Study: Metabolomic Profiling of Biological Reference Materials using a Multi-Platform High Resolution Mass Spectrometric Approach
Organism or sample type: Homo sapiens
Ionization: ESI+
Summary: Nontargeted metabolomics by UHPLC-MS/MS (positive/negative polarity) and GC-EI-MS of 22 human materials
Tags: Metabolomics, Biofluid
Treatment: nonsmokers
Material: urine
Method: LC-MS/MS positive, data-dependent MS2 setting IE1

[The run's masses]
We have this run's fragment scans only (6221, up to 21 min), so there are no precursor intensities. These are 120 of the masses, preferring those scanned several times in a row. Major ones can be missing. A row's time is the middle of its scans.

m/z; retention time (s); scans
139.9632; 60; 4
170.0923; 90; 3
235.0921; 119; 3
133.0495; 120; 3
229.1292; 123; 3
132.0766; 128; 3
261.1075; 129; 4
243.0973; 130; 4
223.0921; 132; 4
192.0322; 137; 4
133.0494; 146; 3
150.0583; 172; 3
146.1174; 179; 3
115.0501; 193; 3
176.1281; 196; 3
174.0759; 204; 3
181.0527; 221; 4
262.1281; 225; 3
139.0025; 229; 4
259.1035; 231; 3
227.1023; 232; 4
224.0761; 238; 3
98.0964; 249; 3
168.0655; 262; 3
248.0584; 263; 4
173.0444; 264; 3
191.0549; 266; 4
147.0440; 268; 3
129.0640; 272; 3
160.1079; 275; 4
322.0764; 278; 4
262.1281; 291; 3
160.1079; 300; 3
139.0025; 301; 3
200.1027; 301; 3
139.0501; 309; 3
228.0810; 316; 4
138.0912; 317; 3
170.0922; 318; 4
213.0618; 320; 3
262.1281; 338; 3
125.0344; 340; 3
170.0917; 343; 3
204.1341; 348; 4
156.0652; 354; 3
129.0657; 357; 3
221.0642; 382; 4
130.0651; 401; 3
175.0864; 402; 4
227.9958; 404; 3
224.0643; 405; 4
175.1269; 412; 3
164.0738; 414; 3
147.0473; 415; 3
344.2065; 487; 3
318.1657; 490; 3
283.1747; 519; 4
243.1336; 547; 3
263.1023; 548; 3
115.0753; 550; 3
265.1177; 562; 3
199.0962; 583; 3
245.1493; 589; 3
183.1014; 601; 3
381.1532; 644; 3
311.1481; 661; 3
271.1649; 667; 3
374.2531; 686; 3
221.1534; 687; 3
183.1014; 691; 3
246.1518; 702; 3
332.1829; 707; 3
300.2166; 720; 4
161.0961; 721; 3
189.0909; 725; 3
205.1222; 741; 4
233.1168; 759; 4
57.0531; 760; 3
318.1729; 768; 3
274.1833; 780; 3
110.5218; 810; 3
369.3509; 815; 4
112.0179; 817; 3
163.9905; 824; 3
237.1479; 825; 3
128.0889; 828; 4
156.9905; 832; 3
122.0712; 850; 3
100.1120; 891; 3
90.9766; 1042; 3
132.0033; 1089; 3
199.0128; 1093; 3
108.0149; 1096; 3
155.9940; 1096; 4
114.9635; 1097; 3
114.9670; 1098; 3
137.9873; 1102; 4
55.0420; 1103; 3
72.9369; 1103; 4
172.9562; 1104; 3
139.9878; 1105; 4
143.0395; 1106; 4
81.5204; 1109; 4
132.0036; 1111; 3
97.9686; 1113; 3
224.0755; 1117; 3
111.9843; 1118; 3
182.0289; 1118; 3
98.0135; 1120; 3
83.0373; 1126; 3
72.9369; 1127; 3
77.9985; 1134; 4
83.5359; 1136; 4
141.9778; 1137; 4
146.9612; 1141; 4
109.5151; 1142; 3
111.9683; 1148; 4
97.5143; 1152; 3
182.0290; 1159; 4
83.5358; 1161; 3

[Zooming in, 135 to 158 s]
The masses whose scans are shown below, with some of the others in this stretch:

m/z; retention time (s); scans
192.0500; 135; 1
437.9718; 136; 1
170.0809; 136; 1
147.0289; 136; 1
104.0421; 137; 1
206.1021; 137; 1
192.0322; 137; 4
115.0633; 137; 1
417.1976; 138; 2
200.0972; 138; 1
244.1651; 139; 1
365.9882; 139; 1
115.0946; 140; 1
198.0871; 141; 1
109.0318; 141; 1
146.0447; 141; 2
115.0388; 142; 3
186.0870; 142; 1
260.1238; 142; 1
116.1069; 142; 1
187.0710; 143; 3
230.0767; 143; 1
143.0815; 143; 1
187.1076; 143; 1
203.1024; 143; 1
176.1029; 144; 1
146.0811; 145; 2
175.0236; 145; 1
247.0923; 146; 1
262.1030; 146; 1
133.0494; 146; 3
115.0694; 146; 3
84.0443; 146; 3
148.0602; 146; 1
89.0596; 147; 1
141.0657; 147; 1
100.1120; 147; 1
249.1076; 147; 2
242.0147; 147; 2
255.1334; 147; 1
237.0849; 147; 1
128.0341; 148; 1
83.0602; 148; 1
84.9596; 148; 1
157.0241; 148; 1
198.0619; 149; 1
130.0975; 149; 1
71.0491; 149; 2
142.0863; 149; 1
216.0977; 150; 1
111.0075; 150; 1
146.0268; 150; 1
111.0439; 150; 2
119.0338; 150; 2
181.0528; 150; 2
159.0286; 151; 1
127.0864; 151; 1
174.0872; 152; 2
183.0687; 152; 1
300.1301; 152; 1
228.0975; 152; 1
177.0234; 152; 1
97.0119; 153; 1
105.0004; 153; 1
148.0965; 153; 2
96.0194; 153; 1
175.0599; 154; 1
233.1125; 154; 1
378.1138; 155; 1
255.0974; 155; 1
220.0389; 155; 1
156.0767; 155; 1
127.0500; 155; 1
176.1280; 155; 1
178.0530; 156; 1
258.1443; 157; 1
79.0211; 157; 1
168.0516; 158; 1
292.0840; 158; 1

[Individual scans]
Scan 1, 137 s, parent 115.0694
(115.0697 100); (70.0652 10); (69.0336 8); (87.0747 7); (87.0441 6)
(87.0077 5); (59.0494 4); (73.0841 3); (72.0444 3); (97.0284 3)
The ion is C4H8N3O+. What was isolated is the M+1 isotope of that ion.

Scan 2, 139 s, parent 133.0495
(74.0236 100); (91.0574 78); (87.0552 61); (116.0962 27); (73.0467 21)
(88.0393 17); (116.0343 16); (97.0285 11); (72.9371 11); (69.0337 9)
Ion formula probably C5H9O4+. Much of the strong signal is not assigned to this ion.

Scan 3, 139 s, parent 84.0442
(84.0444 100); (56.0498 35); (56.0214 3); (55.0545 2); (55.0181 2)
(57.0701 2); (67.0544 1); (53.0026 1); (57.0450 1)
C4H6NO+; most likely C4H5NO as [M+H]+. No structure assigned.
Peaks: 84.0444: C4H6NO+ precursor; 56.0498: C3H6N+ loss of CO; 55.0181: C3H3O+ loss of CH3N

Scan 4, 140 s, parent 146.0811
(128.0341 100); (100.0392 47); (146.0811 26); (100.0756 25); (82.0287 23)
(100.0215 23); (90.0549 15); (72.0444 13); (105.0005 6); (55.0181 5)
C6H12NO3+; most likely C6H11NO3 as [M+H]+. No structure assigned.
Peaks: 146.0811: C6H12NO3+ precursor; 100.0756: C5H10NO+ loss of CH2O2; 100.0392: C4H6NO2+ loss of C2H6O; 90.0549: C3H8NO2+ loss of C3H4O; 82.0287: C4H4NO+; 72.0444: C3H6NO+ loss of C3H6O2; 55.0181: C3H3O+ loss of C3H9NO2

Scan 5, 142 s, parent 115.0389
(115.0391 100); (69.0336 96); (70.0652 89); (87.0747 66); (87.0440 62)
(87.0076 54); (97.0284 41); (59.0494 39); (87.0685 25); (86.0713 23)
Losses from the precursor: H2O to 97.0284, CO to 87.0440, C2H4 to 87.0076, CH2O2 to 69.0336. Low-mass fragments fit 97.0284 C5H5O2+, 87.0440 C4H7O2+, 87.0076 C3H3O3+, 69.0336 C4H5O+, 59.0494 C3H7O+.

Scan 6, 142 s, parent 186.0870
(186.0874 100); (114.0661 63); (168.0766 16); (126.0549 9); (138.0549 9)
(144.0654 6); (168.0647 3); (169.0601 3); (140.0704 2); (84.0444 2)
C7H12N3O3+; most likely C7H11N3O3 as [M+H]+. No structure assigned.
Peaks: 186.0874: C7H12N3O3+ precursor; 169.0601: C7H9N2O3+ loss of NH3; 168.0766: C7H10N3O2+ loss of H2O; 144.0654: C6H10NO3+ loss of CH2N2; 126.0549: C6H8NO2+ loss of CH4N2O; 114.0661: C4H8N3O+ loss of C3H4O2

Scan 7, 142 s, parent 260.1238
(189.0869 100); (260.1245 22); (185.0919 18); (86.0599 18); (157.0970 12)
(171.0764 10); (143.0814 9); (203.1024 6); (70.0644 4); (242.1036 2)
C10H18N3O5+; most likely C10H17N3O5 as [M+H]+. No structure assigned. Class: Carboxylic acids and derivatives.
Peaks: 260.1245: C10H18N3O5+ precursor; 203.1024: C8H15N2O4+ loss of C2H3NO; 189.0869: C7H13N2O4+ loss of C3H5NO; 185.0919: C8H13N2O3+ loss of C2H5NO2; 171.0764: C7H11N2O3+ loss of C3H7NO2; 157.0970: C7H13N2O2+; 143.0814: C6H11N2O2+; 86.0599: C4H8NO+
Possible structures for C10H17N3O5 [M+H]+ (probability): 0.10 CC(N)C(=O)N1CC(O)CC1C(=O)NCC(=O)O; 0.04 CC(N)C(=O)N1CCC(O)C1C(=O)NCC(=O)O (in silico); 0.86 not listed

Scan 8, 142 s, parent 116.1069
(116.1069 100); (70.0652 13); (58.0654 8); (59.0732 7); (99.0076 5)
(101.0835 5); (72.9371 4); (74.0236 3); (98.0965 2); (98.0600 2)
The ion is C6H14NO+.
Peaks: 116.1069: C6H14NO+ precursor; 98.0965: C6H12N+ loss of H2O; 70.0652: C4H8N+ loss of C2H6O; 58.0654: C3H8N+ loss of C3H6O

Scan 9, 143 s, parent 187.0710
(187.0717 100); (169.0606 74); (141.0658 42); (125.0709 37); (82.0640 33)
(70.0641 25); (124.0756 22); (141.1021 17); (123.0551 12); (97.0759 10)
C7H11N2O4+; most likely C7H10N2O4 as [M+H]+. No structure assigned.
Peaks: 187.0717: C7H11N2O4+ precursor; 169.0606: C7H9N2O3+ loss of H2O; 141.0658: C6H9N2O2+ loss of CH2O2; 125.0709: C6H9N2O+ loss of CH2O3; 123.0551: C6H7N2O+ loss of CH2O2 + H2O; 97.0759: C5H9N2+ loss of C2H2O4

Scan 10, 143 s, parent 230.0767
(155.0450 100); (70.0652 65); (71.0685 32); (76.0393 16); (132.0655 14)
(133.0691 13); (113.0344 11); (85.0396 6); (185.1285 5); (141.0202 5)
C8H12N3O5+; most likely C8H11N3O5 as [M+H]+. No structure assigned. Class: Carboxylic acids and derivatives.
Peaks: 155.0450: C6H7N2O3+ loss of C2H5NO2; 132.0655: C5H10NO3+ loss of C3H2N2O2; 113.0344: C4H5N2O2+; 85.0396: C3H5N2O+; 76.0393: C2H6NO2+; 70.0652: C4H8N+

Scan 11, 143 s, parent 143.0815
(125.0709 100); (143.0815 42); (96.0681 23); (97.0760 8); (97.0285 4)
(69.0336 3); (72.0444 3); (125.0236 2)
C6H11N2O2+; most likely C6H10N2O2 as [M+H]+. No structure assigned.
Peaks: 143.0815: C6H11N2O2+ precursor; 125.0709: C6H9N2O+ loss of H2O; 97.0760: C5H9N2+ loss of CH2O2; 97.0285: C5H5O2+ loss of CH6N2
Possible structures for C6H10N2O2 [M+H]+ (probability): 0.10 [5-(hydrazinylmethyl)furan-2-yl]methanol, NNCc1ccc(CO)o1; 0.09 1-(1-methylimidazol-4-yl)ethane-1,2-diol, Cn1cnc(C(O)CO)c1; 0.81 not listed

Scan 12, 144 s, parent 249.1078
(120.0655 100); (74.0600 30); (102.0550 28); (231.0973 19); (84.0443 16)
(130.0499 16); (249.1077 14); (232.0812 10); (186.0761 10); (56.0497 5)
Likely gamma-glutamylthreonine, CC(O)C(NC(=O)CCC(N)C(=O)O)C(=O)O (C9H16N2O6, [M+H]+). Class: Carboxylic acids and derivatives.
Peaks: 249.1077: C9H17N2O6+ precursor; 232.0812: C9H14NO6+ loss of NH3; 231.0973: C9H15N2O5+ loss of H2O; 186.0761: C8H12NO4+ loss of CH5NO2; 130.0499: C5H8NO3+ (*C(=O)CCC(N)C(=O)O); 120.0655: C4H10NO3+ (*NC(C(=O)O)C(C)O); 102.0550: C4H8NO2+ (*CCC(N)C(=O)O); 84.0443: C4H6NO+; 74.0600: C3H8NO+; 56.0497: C3H6N+
Possible structures for C9H16N2O6 [M+H]+ (probability): 0.77 gamma-glutamylthreonine, CC(O)C(NC(=O)CCC(N)C(=O)O)C(=O)O; 0.23 not listed

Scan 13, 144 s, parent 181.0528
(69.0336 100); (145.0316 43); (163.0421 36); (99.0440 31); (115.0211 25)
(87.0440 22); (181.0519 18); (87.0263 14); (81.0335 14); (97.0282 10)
C6H13O4S+; most likely C6H12O4S as [M+H]+. No structure assigned.
Peaks: 181.0519: C6H13O4S+ precursor; 163.0421: C6H11O3S+ loss of H2O; 145.0316: C6H9O2S+ loss of 2 H2O; 115.0211: C5H7OS+; 99.0440: C5H7O2+; 97.0282: C5H5O2+; 87.0440: C4H7O2+ loss of C2H6O2S; 87.0263: C4H7S+ loss of C2H6O4; 81.0335: C5H5O+; 69.0336: C4H5O+

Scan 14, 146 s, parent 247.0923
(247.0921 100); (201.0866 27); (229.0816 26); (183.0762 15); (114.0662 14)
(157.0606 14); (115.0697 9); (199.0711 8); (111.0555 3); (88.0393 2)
C9H15N2O6+; most likely C9H14N2O6 as [M+H]+. No structure assigned.
Peaks: 247.0921: C9H15N2O6+ precursor; 229.0816: C9H13N2O5+ loss of H2O; 201.0866: C8H13N2O4+ loss of CH2O2; 199.0711: C8H11N2O4+ loss of CH4O2; 183.0762: C8H11N2O3+ loss of CH2O2 + H2O; 157.0606: C6H9N2O3+ loss of C3H6O3; 111.0555: C5H7N2O+; 88.0393: C3H6NO2+

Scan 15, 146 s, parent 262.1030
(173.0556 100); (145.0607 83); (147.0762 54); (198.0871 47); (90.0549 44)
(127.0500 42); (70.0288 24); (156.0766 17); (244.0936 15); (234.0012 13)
C9H16N3O6+; most likely C9H15N3O6 as [M+H]+. No structure assigned.
Peaks: 244.0936: C9H14N3O5+ loss of H2O; 198.0871: C8H12N3O3+ loss of CH2O2 + H2O; 173.0556: C6H9N2O4+ loss of C3H7NO2; 156.0766: C6H10N3O2+; 147.0762: C5H11N2O3+; 145.0607: C5H9N2O3+; 127.0500: C5H7N2O2+; 90.0549: C3H8NO2+; 70.0288: C3H4NO+
Possible structures for C9H15N3O6 [M+H]+ (probability): 0.07 CC(NC(=O)CNC(=O)CC(N)C(=O)O)C(=O)O (in silico); 0.05 Asp-Gly-Ala, CC(NC(=O)CNC(=O)C(N)CC(=O)O)C(=O)O; 0.88 not listed

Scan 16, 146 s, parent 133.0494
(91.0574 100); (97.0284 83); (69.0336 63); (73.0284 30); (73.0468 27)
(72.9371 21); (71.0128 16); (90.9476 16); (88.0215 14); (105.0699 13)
The ion is C5H9O4+.

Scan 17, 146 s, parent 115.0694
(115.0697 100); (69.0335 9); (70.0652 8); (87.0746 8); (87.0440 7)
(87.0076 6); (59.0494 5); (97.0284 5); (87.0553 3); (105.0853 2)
The ion is C4H8N3O+. What was isolated is the M+1 isotope of that ion.

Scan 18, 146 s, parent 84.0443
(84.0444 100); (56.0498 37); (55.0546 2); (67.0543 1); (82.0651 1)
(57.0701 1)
C4H6NO+; most likely C4H5NO as [M+H]+. No structure assigned.
Peaks: 84.0444: C4H6NO+ precursor; 56.0498: C3H6N+ loss of CO

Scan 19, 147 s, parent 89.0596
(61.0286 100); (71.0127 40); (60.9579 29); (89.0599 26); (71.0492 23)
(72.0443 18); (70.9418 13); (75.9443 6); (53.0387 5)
C4H9O2+; most likely C4H8O2 as [M+H]+. No structure assigned.
Peaks: 89.0599: C4H9O2+ precursor; 71.0492: C4H7O+ loss of H2O; 61.0286: C2H5O2+ loss of C2H4; 53.0387: C4H5+ loss of 2 H2O
Possible structures for C4H8O2 [M+H]+ (probability): 0.08 isobutanoate, CC(C)C(=O)O; 0.07 Ethyl acetate, CCOC(C)=O; 0.04 1-hydroperoxy-1-methylcyclopropane, CC1(OO)CC1; 0.04 1,4-Dioxane, C1COCCO1; 0.03 but-3-ene-2,2-diol, C=CC(C)(O)O; 0.74 not listed

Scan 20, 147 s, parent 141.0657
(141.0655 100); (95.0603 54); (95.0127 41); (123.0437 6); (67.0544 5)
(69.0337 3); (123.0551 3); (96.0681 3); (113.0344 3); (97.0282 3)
The ion is C6H9N2O2+.
Peaks: 123.0551: C6H7N2O+ loss of H2O; 113.0344: C4H5N2O2+ loss of C2H4; 97.0282: C5H5O2+ loss of CH4N2; 95.0603: C5H7N2+ loss of CH2O2; 95.0127: C5H3O2+ loss of CH6N2; 69.0337: C4H5O+ loss of C2H4N2O; 67.0544: C5H7+ loss of CH2N2O2

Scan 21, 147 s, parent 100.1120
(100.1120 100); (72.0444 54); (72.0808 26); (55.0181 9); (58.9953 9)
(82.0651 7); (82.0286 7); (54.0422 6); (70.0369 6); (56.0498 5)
C6H14N+; most likely C6H13N as [M+H]+. No structure assigned.

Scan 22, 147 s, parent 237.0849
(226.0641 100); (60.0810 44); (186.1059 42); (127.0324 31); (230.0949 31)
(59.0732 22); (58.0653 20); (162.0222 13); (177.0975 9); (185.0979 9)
Low-mass fragments fit 60.0810 C3H10N+, 58.0653 C3H8N+.

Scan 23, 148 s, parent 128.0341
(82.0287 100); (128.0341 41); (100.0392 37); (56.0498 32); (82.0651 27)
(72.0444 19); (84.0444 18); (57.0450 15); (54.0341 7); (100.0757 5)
The ion is C5H6NO3+.
Peaks: 128.0341: C5H6NO3+ precursor; 100.0392: C4H6NO2+ loss of CO; 84.0444: C4H6NO+ loss of CO2; 82.0287: C4H4NO+ loss of CH2O2; 72.0444: C3H6NO+ loss of C2O2; 56.0498: C3H6N+ loss of C2O3; 54.0341: C3H4N+ loss of C2H2O3

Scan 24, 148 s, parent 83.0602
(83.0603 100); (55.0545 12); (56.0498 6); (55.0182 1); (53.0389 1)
C4H7N2+; most likely C4H6N2 as [M+H]+. No structure assigned.

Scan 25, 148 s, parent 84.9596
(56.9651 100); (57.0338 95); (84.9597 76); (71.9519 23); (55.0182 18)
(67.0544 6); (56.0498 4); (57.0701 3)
Losses from the precursor: CO to 56.9651.

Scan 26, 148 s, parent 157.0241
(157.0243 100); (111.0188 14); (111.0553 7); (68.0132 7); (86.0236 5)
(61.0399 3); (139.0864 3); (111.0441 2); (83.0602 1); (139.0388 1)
C5H5N2O4+; most likely C5H4N2O4 as [M+H]+. No structure assigned. Class: Diazines.
Peaks: 157.0243: C5H5N2O4+ precursor; 111.0188: C4H3N2O2+ loss of CH2O2; 86.0236: C3H4NO2+ loss of C2HNO2; 68.0132: C3H2NO+ loss of C2H3NO3
Possible structures for C5H4N2O4 [M+H]+ (probability): 0.31 Orotic acid, O=C(O)c1cc(O)nc(O)n1; 0.07 5-hydroxy-6-oxo-1H-pyrimidine-2-carboxylic acid, O=C(O)c1ncc(O)c(=O)[nH]1; 0.03 5,6-dioxo-1,4-dihydropyrazine-2-carboxylic acid, O=C(O)c1c[nH]c(=O)c(=O)[nH]1; 0.59 not listed

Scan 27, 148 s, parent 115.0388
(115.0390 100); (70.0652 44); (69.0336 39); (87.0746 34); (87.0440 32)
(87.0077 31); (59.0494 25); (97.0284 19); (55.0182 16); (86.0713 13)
Losses from the precursor: H2O to 97.0284, CO to 87.0440, C2H4 to 87.0077, CH2O2 to 69.0336. Low-mass fragments fit 97.0284 C5H5O2+, 87.0440 C4H7O2+, 87.0077 C3H3O3+, 69.0336 C4H5O+, 59.0494 C3H7O+, 55.0182 C3H3O+.

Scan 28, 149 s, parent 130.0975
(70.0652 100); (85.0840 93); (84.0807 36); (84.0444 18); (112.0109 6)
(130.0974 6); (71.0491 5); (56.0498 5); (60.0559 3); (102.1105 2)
The ion is C5H12N3O+.

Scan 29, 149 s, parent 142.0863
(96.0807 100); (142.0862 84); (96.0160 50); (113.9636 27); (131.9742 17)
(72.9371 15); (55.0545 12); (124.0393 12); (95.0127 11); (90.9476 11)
The ion is C7H12NO2+.

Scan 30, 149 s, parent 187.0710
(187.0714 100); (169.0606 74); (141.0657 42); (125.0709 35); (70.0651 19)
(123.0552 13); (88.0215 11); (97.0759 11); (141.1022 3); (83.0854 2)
C7H11N2O4+; most likely C7H10N2O4 as [M+H]+. No structure assigned.
Peaks: 187.0714: C7H11N2O4+ precursor; 169.0606: C7H9N2O3+ loss of H2O; 141.0657: C6H9N2O2+ loss of CH2O2; 125.0709: C6H9N2O+ loss of CH2O3; 123.0552: C6H7N2O+ loss of CH2O2 + H2O; 97.0759: C5H9N2+ loss of C2H2O4; 70.0651: C4H8N+

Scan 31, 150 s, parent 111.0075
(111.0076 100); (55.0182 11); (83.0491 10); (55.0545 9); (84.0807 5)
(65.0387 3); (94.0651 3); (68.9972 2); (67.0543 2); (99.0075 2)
Losses from the precursor: C2H2O to 68.9972. Low-mass fragments fit 55.0182 C3H3O+.

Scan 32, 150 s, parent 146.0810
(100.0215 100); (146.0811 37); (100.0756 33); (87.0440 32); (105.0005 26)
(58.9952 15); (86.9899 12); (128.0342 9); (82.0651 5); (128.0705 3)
Ion formula probably C6H12NO3+.

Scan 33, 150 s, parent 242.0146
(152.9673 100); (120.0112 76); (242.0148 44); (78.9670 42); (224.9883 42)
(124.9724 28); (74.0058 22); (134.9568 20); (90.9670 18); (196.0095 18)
Likely 3-Mercaptolactate-cysteine disulfide, NC(CSSCC(O)C(=O)O)C(=O)O (C6H11NO5S2, [M+H]+). Class: Carboxylic acids and derivatives.
Peaks: 242.0148: C6H12NO5S2+ precursor; 224.9883: C6H9O5S2+ loss of NH3; 196.0095: C5H10NO3S2+ loss of CH2O2; 152.9673: C3H5O3S2+ loss of C3H7NO2; 134.9568: C3H3O2S2+; 124.9724: C2H5O2S2+; 120.0112: C3H6NO2S+; 90.9670: C2H3S2+; 78.9670: CH3S2+; 74.0058: C2H4NS+
Possible structures for C6H11NO5S2 [M+H]+ (probability): 0.75 3-Mercaptolactate-cysteine disulfide, NC(CSSCC(O)C(=O)O)C(=O)O; 0.25 not listed

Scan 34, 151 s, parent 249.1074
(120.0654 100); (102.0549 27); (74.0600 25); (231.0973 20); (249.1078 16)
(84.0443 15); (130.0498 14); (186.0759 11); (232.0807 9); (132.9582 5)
Likely gamma-glutamylthreonine, CC(O)C(NC(=O)CCC(N)C(=O)O)C(=O)O (C9H16N2O6, [M+H]+). Class: Carboxylic acids and derivatives.
Peaks: 249.1078: C9H17N2O6+ precursor; 232.0807: C9H14NO6+ loss of NH3; 231.0973: C9H15N2O5+ loss of H2O; 186.0759: C8H12NO4+ loss of CH5NO2; 130.0498: C5H8NO3+ (*C(=O)CCC(N)C(=O)O); 120.0654: C4H10NO3+ (*NC(C(=O)O)C(C)O); 102.0549: C4H8NO2+ (*CCC(N)C(=O)O); 84.0443: C4H6NO+; 74.0600: C3H8NO+
Possible structures for C9H16N2O6 [M+H]+ (probability): 0.76 gamma-glutamylthreonine, CC(O)C(NC(=O)CCC(N)C(=O)O)C(=O)O; 0.24 not listed

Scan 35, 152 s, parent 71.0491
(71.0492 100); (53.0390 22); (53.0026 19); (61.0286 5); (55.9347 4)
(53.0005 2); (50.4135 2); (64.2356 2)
The ion is C4H7O+.

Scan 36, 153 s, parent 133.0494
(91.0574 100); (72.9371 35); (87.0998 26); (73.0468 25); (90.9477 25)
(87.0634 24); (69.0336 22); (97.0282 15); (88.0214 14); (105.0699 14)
The ion is C5H9O4+. Much of the strong signal is not assigned to this ion.

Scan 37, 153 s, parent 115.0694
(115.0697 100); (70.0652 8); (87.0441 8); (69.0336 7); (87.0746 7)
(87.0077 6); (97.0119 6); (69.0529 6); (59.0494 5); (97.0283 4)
The ion is C4H8N3O+. What was isolated is the M+1 isotope of that ion.

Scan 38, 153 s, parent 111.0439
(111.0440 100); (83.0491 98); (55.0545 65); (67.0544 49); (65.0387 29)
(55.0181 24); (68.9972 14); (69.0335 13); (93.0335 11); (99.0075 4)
C6H7O2+; most likely C6H6O2 as [M+H]+. No structure assigned.
Peaks: 111.0440: C6H7O2+ precursor; 93.0335: C6H5O+ loss of H2O; 83.0491: C5H7O+ loss of CO; 69.0335: C4H5O+ loss of C2H2O; 68.9972: C3HO2+ loss of C3H6; 67.0544: C5H7+ loss of CO2; 65.0387: C5H5+ loss of CH2O2; 55.0545: C4H7+ loss of C2O2; 55.0181: C3H3O+ loss of C3H4O
Possible structures for C6H6O2 [M+H]+ (probability): 0.31 2-Furanacetaldehyde, O=CCc1ccco1; 0.05 Hydroquinone, Oc1ccc(O)cc1; 0.04 Resorcinol, Oc1cccc(O)c1; 0.03 2-(furan-3-yl)acetaldehyde, O=CCc1ccoc1; 0.57 not listed

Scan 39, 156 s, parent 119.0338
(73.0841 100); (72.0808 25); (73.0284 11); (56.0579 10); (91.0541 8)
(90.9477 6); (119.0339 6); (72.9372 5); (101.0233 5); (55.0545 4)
C4H7O4+; most likely C4H6O4 as [M+H]+. No structure assigned. Much of the strong signal is not assigned to this ion.

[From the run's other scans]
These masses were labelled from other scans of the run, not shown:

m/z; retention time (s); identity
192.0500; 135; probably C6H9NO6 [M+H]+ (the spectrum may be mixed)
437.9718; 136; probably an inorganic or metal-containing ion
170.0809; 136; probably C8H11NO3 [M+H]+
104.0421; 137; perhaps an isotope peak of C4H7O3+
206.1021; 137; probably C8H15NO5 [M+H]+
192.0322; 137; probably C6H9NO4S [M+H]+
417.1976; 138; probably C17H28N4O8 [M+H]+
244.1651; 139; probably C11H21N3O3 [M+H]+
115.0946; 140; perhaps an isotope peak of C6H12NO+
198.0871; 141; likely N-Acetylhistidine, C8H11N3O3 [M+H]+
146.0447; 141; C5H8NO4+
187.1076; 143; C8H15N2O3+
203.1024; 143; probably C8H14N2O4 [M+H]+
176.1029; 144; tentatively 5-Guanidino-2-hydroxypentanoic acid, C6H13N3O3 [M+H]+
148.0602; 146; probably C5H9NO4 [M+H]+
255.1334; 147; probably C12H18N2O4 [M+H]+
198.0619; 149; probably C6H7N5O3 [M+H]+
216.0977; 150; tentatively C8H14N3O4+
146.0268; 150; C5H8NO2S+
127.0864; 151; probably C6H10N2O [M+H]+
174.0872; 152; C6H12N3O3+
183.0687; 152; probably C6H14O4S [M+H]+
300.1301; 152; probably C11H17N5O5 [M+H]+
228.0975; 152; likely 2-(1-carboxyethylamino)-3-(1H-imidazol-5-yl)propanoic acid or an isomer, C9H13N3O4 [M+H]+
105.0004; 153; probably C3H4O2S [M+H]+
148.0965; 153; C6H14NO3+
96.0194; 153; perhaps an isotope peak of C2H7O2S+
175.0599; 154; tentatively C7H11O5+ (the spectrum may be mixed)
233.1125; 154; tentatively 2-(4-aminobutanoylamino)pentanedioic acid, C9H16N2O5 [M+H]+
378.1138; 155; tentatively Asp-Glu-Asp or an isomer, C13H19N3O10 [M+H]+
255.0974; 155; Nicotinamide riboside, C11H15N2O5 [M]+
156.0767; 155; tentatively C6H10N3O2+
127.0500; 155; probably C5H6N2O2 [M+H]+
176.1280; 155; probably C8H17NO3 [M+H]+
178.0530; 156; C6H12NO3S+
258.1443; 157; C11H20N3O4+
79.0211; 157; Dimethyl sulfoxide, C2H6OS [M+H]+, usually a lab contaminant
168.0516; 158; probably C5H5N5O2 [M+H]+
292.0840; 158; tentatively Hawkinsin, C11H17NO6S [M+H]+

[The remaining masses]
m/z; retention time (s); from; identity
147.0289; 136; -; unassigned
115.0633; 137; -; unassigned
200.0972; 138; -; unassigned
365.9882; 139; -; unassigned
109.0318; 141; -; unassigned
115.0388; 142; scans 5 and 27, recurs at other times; unassigned (perhaps background, or a peak's tail)
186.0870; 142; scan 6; probably C7H11N3O3 [M+H]+
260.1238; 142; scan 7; probably C10H17N3O5 [M+H]+
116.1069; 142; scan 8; C6H14NO+
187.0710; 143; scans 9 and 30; probably C7H10N2O4 [M+H]+
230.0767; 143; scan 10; probably C8H11N3O5 [M+H]+
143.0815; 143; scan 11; probably C6H10N2O2 [M+H]+
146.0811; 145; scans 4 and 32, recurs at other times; probably C6H11NO3 [M+H]+ (perhaps background, or a peak's tail)
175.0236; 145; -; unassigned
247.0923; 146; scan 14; probably C9H14N2O6 [M+H]+
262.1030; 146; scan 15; probably C9H15N3O6 [M+H]+
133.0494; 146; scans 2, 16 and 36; tentatively C5H9O4+ (the spectrum may be mixed)
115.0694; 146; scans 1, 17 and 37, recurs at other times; perhaps an isotope peak of C4H8N3O+ (perhaps background, or a peak's tail)
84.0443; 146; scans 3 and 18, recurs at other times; probably C4H5NO [M+H]+ (perhaps background, or a peak's tail)
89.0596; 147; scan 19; probably C4H8O2 [M+H]+
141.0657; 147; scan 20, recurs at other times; C6H9N2O2+ (perhaps background, or a peak's tail)
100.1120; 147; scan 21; probably C6H13N [M+H]+
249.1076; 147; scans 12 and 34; likely gamma-glutamylthreonine, C9H16N2O6 [M+H]+
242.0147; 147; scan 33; likely 3-Mercaptolactate-cysteine disulfide, C6H11NO5S2 [M+H]+
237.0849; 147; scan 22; unassigned
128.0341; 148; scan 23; C5H6NO3+
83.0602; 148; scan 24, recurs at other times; probably C4H6N2 [M+H]+ (perhaps background, or a peak's tail)
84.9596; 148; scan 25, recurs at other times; unassigned (perhaps background, or a peak's tail)
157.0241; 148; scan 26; probably C5H4N2O4 [M+H]+
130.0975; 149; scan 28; probably C5H12N3O+
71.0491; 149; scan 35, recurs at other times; probably C4H7O+ (perhaps background, or a peak's tail)
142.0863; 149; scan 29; probably C7H12NO2+
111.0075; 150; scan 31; unassigned
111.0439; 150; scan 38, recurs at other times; probably C6H6O2 [M+H]+ (perhaps background, or a peak's tail)
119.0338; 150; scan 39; probably C4H6O4 [M+H]+ (the spectrum may be mixed)
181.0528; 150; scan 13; probably C6H12O4S [M+H]+
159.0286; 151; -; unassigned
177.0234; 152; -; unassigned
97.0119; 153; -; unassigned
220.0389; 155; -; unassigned